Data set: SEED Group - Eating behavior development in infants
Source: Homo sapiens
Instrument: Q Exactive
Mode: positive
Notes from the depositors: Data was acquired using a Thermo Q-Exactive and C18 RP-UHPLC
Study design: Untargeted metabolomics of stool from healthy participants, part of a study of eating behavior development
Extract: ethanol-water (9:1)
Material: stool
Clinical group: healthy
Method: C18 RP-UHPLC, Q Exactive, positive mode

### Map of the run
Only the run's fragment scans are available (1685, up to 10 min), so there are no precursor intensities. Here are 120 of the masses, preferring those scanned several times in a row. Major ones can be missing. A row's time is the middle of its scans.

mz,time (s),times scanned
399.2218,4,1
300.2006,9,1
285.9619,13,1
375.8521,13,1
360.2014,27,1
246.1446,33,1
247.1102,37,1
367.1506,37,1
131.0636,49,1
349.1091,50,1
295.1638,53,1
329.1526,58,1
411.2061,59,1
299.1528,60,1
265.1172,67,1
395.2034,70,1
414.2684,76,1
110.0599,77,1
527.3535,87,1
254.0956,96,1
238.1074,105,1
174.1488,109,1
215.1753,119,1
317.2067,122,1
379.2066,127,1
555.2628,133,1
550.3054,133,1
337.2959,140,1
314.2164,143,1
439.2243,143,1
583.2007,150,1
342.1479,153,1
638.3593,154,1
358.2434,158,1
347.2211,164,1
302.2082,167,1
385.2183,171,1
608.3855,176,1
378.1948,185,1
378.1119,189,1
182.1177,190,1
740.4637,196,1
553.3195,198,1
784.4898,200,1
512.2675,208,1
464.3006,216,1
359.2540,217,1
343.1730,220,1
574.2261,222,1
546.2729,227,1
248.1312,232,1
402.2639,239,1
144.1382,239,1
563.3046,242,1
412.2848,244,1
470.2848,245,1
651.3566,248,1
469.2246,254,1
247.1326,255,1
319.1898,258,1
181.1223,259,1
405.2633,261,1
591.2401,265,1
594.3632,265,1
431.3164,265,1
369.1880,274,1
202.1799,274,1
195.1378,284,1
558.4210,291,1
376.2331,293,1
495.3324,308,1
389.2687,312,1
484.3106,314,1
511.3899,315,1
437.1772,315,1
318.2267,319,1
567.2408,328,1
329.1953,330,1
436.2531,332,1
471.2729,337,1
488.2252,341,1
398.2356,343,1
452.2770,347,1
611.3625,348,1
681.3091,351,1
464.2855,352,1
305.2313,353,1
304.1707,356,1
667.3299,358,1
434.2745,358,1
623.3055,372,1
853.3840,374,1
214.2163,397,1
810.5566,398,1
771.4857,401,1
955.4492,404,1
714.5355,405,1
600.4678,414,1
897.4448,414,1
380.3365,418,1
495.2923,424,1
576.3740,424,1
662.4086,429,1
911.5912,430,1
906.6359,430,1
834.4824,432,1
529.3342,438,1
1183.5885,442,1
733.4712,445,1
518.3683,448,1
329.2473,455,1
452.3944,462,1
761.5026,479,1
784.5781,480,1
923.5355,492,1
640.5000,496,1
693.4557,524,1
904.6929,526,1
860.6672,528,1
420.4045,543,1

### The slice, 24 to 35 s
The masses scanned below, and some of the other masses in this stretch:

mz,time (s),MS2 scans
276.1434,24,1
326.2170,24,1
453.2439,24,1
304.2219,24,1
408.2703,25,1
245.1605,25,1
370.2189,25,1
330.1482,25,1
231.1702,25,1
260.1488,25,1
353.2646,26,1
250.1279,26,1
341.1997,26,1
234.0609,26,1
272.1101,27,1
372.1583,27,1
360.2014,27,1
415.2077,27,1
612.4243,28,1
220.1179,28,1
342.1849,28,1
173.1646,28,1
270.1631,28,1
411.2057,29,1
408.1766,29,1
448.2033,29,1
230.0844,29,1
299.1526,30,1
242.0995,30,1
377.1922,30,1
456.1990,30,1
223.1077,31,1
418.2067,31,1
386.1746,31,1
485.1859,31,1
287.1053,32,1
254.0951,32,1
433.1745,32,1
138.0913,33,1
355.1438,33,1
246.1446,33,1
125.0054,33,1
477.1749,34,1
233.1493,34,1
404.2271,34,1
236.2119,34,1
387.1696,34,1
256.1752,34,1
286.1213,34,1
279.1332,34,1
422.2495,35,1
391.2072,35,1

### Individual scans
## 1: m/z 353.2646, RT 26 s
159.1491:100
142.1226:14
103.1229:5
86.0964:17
Low-mass fragments fit 159.1491 C8H19N2O+, 142.1226 C8H16NO+, 86.0964 C5H12N+. Possible markers: 86.0964 (leucine or isoleucine immonium). Ranked ion formulas (unconfirmed): C16H37N2O6+, score 0.30.

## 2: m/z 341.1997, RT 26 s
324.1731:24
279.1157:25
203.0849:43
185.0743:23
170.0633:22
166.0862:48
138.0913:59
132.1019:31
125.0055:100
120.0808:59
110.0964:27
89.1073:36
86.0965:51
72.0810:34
Ion C16H29N4O2S+; neutral C16H28N4O2S, RDBE 5; structure open.
Assigned peaks:
72.0810 = C4H10N+
86.0965 = C5H12N+
89.1073 = C4H13N2+
110.0964 = C7H12N+
120.0808 = C8H10N+
125.0055 = C6H5OS+
132.1019 = C6H14NO2+
138.0913 = C8H12NO+
166.0862 = C9H12NO2+
170.0633 = C8H12NOS+
185.0743 = C8H13N2OS+
203.0849 = C8H15N2O2S+
324.1731 = C16H26N3O2S+ (loss of NH3)

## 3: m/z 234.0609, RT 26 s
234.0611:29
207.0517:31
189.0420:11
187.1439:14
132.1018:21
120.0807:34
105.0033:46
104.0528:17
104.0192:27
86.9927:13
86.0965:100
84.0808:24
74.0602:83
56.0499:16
Low-mass fragments fit 74.0602 C3H8NO+, 56.0499 C3H6N+.

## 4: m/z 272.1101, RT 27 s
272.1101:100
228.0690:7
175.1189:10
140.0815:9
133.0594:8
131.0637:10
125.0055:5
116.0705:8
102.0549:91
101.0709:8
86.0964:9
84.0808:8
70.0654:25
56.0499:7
Ion formula C10H19NNaO6+; adduct and structure open. Another ion of the same compound would help confirm this. (p = 0.91).
Assigned peaks:
56.0499 = C3H6N+
70.0654 = C4H8N+
84.0808 = C5H10N+
86.0964 = C5H12N+
102.0549 = C4H8NO2+
116.0705 = C5H10NO2+
272.1101 = C10H19NNaO6+ (precursor)

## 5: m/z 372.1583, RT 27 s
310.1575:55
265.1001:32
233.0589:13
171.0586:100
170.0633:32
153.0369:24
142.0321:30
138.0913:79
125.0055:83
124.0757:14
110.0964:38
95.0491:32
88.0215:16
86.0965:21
Best ion formula, uncertain: C16H26N3O5S+. (p = 0.78).
Assigned peaks:
86.0965 = C5H12N+
88.0215 = C3H6NS+
95.0491 = C6H7O+
110.0964 = C7H12N+
124.0757 = C7H10NO+
125.0055 = C6H5OS+
138.0913 = C8H12NO+
142.0321 = C6H8NOS+
153.0369 = C8H9OS+
170.0633 = C8H12NOS+
171.0586 = C7H11N2OS+
233.0589 = C8H13N2O4S+
265.1001 = C13H17N2O2S+
310.1575 = C15H24N3O2S+ (loss of CH2O3)

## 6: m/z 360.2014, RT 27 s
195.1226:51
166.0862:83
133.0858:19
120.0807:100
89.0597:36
Ranked ion formulas (unconfirmed): C17H30NO7+, score 0.90. Under C17H30NO7+: assigned product ions: 195.1226 C8H19O5+, 166.0862 C9H12NO2+, 89.0597 C4H9O2+.

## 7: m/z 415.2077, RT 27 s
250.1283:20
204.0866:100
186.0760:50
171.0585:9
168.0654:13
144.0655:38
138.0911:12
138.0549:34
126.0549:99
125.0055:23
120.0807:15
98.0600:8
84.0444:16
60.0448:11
Low-mass fragments fit 168.0654 C8H10NO3+, 144.0655 C6H10NO3+, 138.0911 C8H12NO+, 138.0549 C7H8NO2+, 126.0549 C6H8NO2+, 120.0807 C8H10N+, 98.0600 C5H8NO+, 84.0444 C4H6NO+, 60.0448 C2H6NO+. Possible markers: 120.0807 (phenylalanine immonium), 84.0444 (glutamate or glutamine fragment). Ranked ion formulas (unconfirmed): C19H31N2O8+, score 0.22.

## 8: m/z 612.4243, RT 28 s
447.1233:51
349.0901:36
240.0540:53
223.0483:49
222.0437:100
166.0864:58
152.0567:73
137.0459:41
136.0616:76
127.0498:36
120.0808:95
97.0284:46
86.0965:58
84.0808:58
Low-mass fragments fit 137.0459 C5H5N4O+, 136.0616 C5H6N5+, 127.0498 C5H7N2O2+, 120.0808 C8H10N+, 97.0284 C5H5O2+, 86.0965 C5H12N+, 84.0808 C5H10N+. Possible markers: 136.0616 (protonated adenine), 120.0808 (phenylalanine immonium), 86.0965 (leucine or isoleucine immonium).

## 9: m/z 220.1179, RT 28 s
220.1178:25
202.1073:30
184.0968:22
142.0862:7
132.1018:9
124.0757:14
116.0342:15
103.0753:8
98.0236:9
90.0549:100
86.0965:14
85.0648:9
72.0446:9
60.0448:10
[M+H]+, C9H17NO5, C(C)(C)(CO)C(O)C(=O)NCCC(=O)O, pantothenic acid [level 2]. (Organooxygen compounds).
Assigned peaks:
72.0446 = C3H6NO+
85.0648 = C5H9O+
86.0965 = C5H12N+
90.0549 = C3H8NO2+
98.0236 = C4H4NO2+
103.0753 = C5H11O2+ (piece *C(O)C(C)(C)CO)
116.0342 = C4H6NO3+ (piece *C(=O)NCCC(=O)O)
124.0757 = C7H10NO+
142.0862 = C7H12NO2+ (loss of C2H6O3)
184.0968 = C9H14NO3+ (loss of 2 H2O)
202.1073 = C9H16NO4+ (loss of H2O)
220.1178 = C9H18NO5+ (precursor)

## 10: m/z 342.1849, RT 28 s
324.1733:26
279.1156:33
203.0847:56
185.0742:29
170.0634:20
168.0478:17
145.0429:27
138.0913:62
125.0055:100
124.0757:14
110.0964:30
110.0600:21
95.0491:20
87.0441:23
Best ion formula, uncertain: C16H28N3O3S+. (p = 0.69).
Assigned peaks:
87.0441 = C4H7O2+
95.0491 = C6H7O+
110.0600 = C6H8NO+
110.0964 = C7H12N+
124.0757 = C7H10NO+
125.0055 = C6H5OS+
138.0913 = C8H12NO+
145.0429 = C5H9N2OS+
168.0478 = C8H10NOS+
170.0634 = C8H12NOS+
185.0742 = C8H13N2OS+
203.0847 = C8H15N2O2S+
279.1156 = C14H19N2O2S+
324.1733 = C16H26N3O2S+ (loss of H2O)

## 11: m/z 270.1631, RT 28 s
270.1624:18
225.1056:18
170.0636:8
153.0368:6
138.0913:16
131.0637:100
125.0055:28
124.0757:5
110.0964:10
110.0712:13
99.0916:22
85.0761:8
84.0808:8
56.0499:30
Likely formula C13H23N3OS ([M+H]+, ion C13H24N3OS+). (p = 0.95). Class: Organonitrogen compounds.
Assigned peaks:
56.0499 = C3H6N+
84.0808 = C5H10N+
85.0761 = C4H9N2+
99.0916 = C5H11N2+
110.0712 = C5H8N3+
110.0964 = C7H12N+
124.0757 = C7H10NO+
125.0055 = C6H5OS+
131.0637 = C5H11N2S+
138.0913 = C8H12NO+
153.0368 = C8H9OS+
170.0636 = C8H12NOS+
225.1056 = C11H17N2OS+ (loss of C2H7N)
270.1624 = C13H24N3OS+ (precursor)
Chance of each structure for C13H23N3OS [M+H]+:
32% C=C(NC)NCCSCc1ccc(CN(C)C)o1
68% something else

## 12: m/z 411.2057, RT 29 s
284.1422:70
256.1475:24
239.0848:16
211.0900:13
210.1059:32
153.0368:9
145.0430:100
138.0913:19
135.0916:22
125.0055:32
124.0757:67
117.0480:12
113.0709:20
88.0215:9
Low-mass fragments fit 138.0913 C8H12NO+, 135.0916 C8H11N2+, 124.0757 C7H10NO+, 113.0709 C5H9N2O+. Ranked ion formulas (unconfirmed): C19H31N4O4S+, score 0.29.

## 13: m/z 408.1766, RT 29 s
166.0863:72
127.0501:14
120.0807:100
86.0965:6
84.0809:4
Likely formula C19H25N3O7 ([M+H]+, ion C19H26N3O7+). (p = 0.76).
Assigned peaks:
84.0809 = C5H10N+
86.0965 = C5H12N+
120.0807 = C8H10N+
127.0501 = C5H7N2O2+
166.0863 = C9H12NO2+

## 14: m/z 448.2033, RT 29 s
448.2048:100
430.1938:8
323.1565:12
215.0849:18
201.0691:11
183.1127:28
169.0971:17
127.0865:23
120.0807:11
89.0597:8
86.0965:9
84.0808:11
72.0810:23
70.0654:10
Neutral losses: H2O to 430.1938. Ranked ion formulas (unconfirmed): C17H30N5O9+, score 0.63. If right, neutral C17H29N5O9, [M+H]+. Under C17H30N5O9+: assigned product ions: 430.1938 C17H28N5O8+, 323.1565 C11H23N4O7+, 183.1127 C9H15N2O2+, 169.0971 C8H13N2O2+, 127.0865 C6H11N2O+, 120.0807 C8H10N+, 89.0597 C4H9O2+, 86.0965 C5H12N+, 84.0808 C5H10N+, 72.0810 C4H10N+, 70.0654 C4H8N+.

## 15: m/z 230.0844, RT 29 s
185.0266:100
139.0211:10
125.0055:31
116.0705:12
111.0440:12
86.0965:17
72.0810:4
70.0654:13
Best ion formula, uncertain: C10H16NO3S+. (p = 0.55).
Assigned peaks:
70.0654 = C4H8N+
72.0810 = C4H10N+
86.0965 = C5H12N+
111.0440 = C6H7O2+
116.0705 = C5H10NO2+
125.0055 = C6H5OS+
139.0211 = C7H7OS+ (loss of C3H9NO2)
185.0266 = C8H9O3S+ (loss of C2H7N)
Chance of each structure for C10H15NO3S [M+H]+:
32% CN(C)Cc1ccc(CSCC(=O)O)o1
68% something else

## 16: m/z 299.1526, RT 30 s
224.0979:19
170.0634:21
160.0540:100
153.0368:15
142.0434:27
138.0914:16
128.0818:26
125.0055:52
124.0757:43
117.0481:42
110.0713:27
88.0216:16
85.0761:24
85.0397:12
Likely formula C13H22N4O2S ([M+H]+, ion C13H23N4O2S+). (p = 0.90). Class: Organonitrogen compounds.
Assigned peaks:
85.0397 = C3H5N2O+
85.0761 = C4H9N2+
88.0216 = C3H6NS+
110.0713 = C5H8N3+
117.0481 = C4H9N2S+
124.0757 = C7H10NO+
125.0055 = C6H5OS+
128.0818 = C5H10N3O+
138.0914 = C8H12NO+
142.0434 = C5H8N3S+
153.0368 = C8H9OS+
160.0540 = C5H10N3OS+
170.0634 = C8H12NOS+
224.0979 = C11H16N2OS+•

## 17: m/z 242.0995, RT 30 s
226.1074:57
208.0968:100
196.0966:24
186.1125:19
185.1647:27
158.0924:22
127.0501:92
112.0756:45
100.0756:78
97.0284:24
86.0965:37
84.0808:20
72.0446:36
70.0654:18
Appears at about the same time as scan 9, and together they fit one molecule, C9H17NO5, as [M+H]+ there and [M+Na]+ here. The ion is then C9H17NNaO5+.

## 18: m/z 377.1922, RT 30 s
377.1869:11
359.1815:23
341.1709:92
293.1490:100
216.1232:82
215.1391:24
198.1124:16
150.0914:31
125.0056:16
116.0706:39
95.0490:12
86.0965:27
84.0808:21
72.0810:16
Likely formula C16H28N2O8 ([M+H]+, ion C16H29N2O8+). (p = 0.89). Class: Carboxylic acids and derivatives.
Assigned peaks:
72.0810 = C4H10N+
84.0808 = C5H10N+
86.0965 = C5H12N+
95.0490 = C6H7O+
116.0706 = C5H10NO2+
150.0914 = C9H12NO+
198.1124 = C10H16NO3+
215.1391 = C10H19N2O3+
216.1232 = C10H18NO4+
293.1490 = C15H21N2O4+
341.1709 = C16H25N2O6+ (loss of 2 H2O)
359.1815 = C16H27N2O7+ (loss of H2O)
Chance of each structure for C16H28N2O8 [M+H]+:
9% CC(C)C(NCC(=O)C(O)C(O)C(O)CO)C(=O)N1CCCC1C(=O)O (in silico)
5% CC(C)C(NCC1(O)OC(CO)C(O)C1O)C(=O)N1CCCC1C(=O)O (in silico)
86% something else

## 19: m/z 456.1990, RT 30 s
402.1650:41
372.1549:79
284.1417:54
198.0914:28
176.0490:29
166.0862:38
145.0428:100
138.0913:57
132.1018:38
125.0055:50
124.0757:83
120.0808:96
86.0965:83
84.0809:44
Low-mass fragments fit 138.0913 C8H12NO+, 132.1018 C6H14NO2+, 124.0757 C7H10NO+, 120.0808 C8H10N+, 86.0965 C5H12N+, 84.0809 C5H10N+. Possible markers: 120.0808 (phenylalanine immonium), 86.0965 (leucine or isoleucine immonium), 84.0809 (lysine or pipecolate immonium).

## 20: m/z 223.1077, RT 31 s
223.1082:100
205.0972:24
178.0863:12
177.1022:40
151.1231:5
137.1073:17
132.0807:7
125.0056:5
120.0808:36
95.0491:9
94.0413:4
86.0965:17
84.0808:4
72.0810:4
Likely formula C11H14N2O3 ([M+H]+, ion C11H15N2O3+). (p = 0.86). Class: Carboxylic acids and derivatives.
Assigned peaks:
72.0810 = C4H10N+
84.0808 = C5H10N+
86.0965 = C5H12N+
94.0413 = C6H6O+•
95.0491 = C6H7O+
120.0808 = C8H10N+
132.0807 = C9H10N+ (loss of C2H5NO3)
137.1073 = C8H13N2+ (loss of C3H2O3)
151.1231 = C9H15N2+ (loss of C2O3)
177.1022 = C10H13N2O+ (loss of CH2O2)
178.0863 = C10H12NO2+ (loss of CH3NO)
205.0972 = C11H13N2O2+ (loss of H2O)
223.1082 = C11H15N2O3+ (precursor)
Chance of each structure for C11H14N2O3 [M+H]+:
28% Glycyl-phenylalanine, NCC(=O)NC(Cc1ccccc1)C(=O)O
72% something else

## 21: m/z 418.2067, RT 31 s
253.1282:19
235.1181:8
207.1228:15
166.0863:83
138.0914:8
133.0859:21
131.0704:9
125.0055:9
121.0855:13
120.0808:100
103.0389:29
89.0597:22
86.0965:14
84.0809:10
Ranked ion formulas (unconfirmed): C19H32NO9+, score 0.86. Under C19H32NO9+: fragments: 253.1282 C10H21O7+, 235.1181 C10H19O6+, 207.1228 C9H19O5+, 166.0863 C9H12NO2+, 131.0704 C6H11O3+, 103.0389 C4H7O3+, 89.0597 C4H9O2+.

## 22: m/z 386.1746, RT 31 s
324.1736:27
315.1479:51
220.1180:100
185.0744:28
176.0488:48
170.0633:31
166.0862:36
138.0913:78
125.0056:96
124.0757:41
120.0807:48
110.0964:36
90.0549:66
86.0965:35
Low-mass fragments fit 138.0913 C8H12NO+, 124.0757 C7H10NO+, 120.0807 C8H10N+, 110.0964 C7H12N+, 90.0549 C3H8NO2+, 86.0965 C5H12N+. Possible markers: 120.0807 (phenylalanine immonium), 86.0965 (leucine or isoleucine immonium). Ranked ion formulas (unconfirmed): C17H28N3O5S+, score 0.23.

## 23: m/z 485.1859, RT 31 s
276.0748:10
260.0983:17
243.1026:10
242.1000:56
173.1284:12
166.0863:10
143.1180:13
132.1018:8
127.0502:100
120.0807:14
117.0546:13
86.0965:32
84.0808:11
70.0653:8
Low-mass fragments fit 173.1284 C8H17N2O2+, 143.1180 C7H15N2O+, 132.1018 C6H14NO2+, 127.0502 C5H7N2O2+, 120.0807 C8H10N+, 117.0546 C5H9O3+, 86.0965 C5H12N+, 84.0808 C5H10N+, 70.0653 C4H8N+. Possible markers: 86.0965 (leucine or isoleucine immonium). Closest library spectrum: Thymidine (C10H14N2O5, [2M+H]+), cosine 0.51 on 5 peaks; too weak to name it.

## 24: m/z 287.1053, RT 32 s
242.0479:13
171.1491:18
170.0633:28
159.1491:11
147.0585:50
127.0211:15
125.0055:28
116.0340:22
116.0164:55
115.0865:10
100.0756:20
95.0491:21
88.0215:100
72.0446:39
Likely formula C12H18N2O4S ([M+H]+, ion C12H19N2O4S+). (p = 0.79).
Assigned peaks:
72.0446 = C3H6NO+
88.0215 = C3H6NS+
95.0491 = C6H7O+
100.0756 = C5H10NO+
115.0865 = C5H11N2O+
116.0164 = C4H6NOS+
116.0340 = C4H6NO3+
125.0055 = C6H5OS+
127.0211 = C6H7OS+
147.0585 = C5H11N2OS+
170.0633 = C8H12NOS+
171.1491 = C9H19N2O+
242.0479 = C10H12NO4S+ (loss of C2H7N)
Chance of each structure for C12H18N2O4S [M+H]+:
22% CN(C)Cc1ccc(CSCCNC(=O)C(=O)O)o1 (in silico)
78% something else

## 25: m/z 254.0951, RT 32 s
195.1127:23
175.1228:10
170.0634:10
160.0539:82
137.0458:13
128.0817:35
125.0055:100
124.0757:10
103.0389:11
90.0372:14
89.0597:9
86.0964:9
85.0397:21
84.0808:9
Best ion formula, uncertain: C11H16N3O2S+. (p = 0.78).
Assigned peaks:
84.0808 = C5H10N+
85.0397 = C3H5N2O+
86.0964 = C5H12N+
90.0372 = C3H8NS+
124.0757 = C7H10NO+
125.0055 = C6H5OS+
128.0817 = C5H10N3O+
160.0539 = C5H10N3OS+ (loss of C6H6O)
170.0634 = C8H12NOS+ (loss of C3H4N2O)
175.1228 = C11H15N2+ (loss of HNO2S)
195.1127 = C10H15N2O2+ (loss of CHNS)

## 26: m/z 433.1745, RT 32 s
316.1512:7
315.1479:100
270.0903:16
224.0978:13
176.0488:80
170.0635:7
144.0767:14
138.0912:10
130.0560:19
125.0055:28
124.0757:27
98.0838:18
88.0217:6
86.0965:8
Low-mass fragments fit 144.0767 C5H10N3O2+, 138.0912 C8H12NO+, 124.0757 C7H10NO+, 86.0965 C5H12N+. Ranked ion formulas (unconfirmed): C17H29N4O7S+, score 0.20.

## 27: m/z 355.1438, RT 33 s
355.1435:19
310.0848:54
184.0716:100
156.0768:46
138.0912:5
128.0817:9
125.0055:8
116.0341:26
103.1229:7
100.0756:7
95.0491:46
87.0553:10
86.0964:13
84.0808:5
Low-mass fragments fit 156.0768 C6H10N3O2+, 128.0817 C5H10N3O+, 116.0341 C4H6NO3+, 103.1229 C5H15N2+, 100.0756 C5H10NO+, 95.0491 C6H7O+, 87.0553 C3H7N2O+, 86.0964 C5H12N+, 84.0808 C5H10N+.

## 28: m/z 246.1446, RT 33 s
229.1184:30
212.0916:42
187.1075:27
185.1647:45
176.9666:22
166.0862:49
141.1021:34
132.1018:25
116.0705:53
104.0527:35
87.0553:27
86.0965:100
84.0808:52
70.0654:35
Likely formula C10H19N3O4 ([M+H]+, ion C10H20N3O4+). (p = 0.95). Class: Carboxylic acids and derivatives.
Assigned peaks:
70.0654 = C4H8N+
84.0808 = C5H10N+
86.0965 = C5H12N+
87.0553 = C3H7N2O+
116.0705 = C5H10NO2+
132.1018 = C6H14NO2+
141.1021 = C7H13N2O+
166.0862 = C9H12NO2+
187.1075 = C8H15N2O3+ (loss of C2H5NO)
229.1184 = C10H17N2O4+ (loss of NH3)
Chance of each structure for C10H19N3O4 [M+H]+:
7% Asparaginyl-Isoleucine, CCC(C)C(NC(=O)C(N)CC(N)=O)C(=O)O
5% Asn-Leu, CC(C)CC(NC(=O)C(N)CC(N)=O)C(=O)O
88% something else

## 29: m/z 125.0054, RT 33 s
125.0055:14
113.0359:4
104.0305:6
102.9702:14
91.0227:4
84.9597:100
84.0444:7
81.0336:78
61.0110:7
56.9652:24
No confident match or formula.

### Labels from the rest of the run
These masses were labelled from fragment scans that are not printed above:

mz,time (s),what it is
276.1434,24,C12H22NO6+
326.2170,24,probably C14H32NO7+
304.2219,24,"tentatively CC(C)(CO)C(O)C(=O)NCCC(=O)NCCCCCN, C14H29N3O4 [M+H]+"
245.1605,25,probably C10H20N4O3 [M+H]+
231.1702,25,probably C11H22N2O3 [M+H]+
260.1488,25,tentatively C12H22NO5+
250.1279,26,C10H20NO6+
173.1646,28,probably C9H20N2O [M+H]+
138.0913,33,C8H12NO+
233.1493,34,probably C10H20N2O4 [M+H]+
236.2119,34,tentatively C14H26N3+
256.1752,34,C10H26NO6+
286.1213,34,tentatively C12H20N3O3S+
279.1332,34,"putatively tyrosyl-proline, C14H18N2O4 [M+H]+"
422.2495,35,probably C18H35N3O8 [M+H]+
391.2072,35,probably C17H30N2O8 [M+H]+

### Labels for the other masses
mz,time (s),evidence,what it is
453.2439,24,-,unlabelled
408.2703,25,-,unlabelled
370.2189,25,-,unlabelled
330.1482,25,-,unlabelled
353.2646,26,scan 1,unlabelled
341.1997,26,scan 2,C16H29N4O2S+
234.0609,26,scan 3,unlabelled
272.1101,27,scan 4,probably C10H19NNaO6+
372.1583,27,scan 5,tentatively C16H26N3O5S+
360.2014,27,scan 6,unlabelled
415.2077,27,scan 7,unlabelled
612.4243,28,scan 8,unlabelled
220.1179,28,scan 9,"putatively pantothenic acid, C9H17NO5 [M+H]+"
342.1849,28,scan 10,tentatively C16H28N3O3S+
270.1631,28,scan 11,probably C13H23N3OS [M+H]+
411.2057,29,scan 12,unlabelled
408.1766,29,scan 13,probably C19H25N3O7 [M+H]+
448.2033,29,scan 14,unlabelled
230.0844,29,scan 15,tentatively C10H16NO3S+
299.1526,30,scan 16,probably C13H22N4O2S [M+H]+
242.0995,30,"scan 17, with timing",probably [M+Na]+ of the molecule that gives 220.1179 (putatively pantothenic acid)
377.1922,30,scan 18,probably C16H28N2O8 [M+H]+
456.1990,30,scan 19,unlabelled
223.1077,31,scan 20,probably C11H14N2O3 [M+H]+
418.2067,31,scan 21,unlabelled
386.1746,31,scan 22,unlabelled
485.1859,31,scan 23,unlabelled
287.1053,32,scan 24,probably C12H18N2O4S [M+H]+
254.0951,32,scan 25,tentatively C11H16N3O2S+
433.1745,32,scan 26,unlabelled
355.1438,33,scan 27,unlabelled
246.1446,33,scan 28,probably C10H19N3O4 [M+H]+
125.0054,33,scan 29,unlabelled
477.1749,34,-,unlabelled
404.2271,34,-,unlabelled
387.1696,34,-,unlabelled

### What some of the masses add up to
- At 28 s, 2 masses probably come from one molecule, putatively pantothenic acid (C9H17NO5): 220.1179 [M+H]+ and 242.0995 [M+Na]+.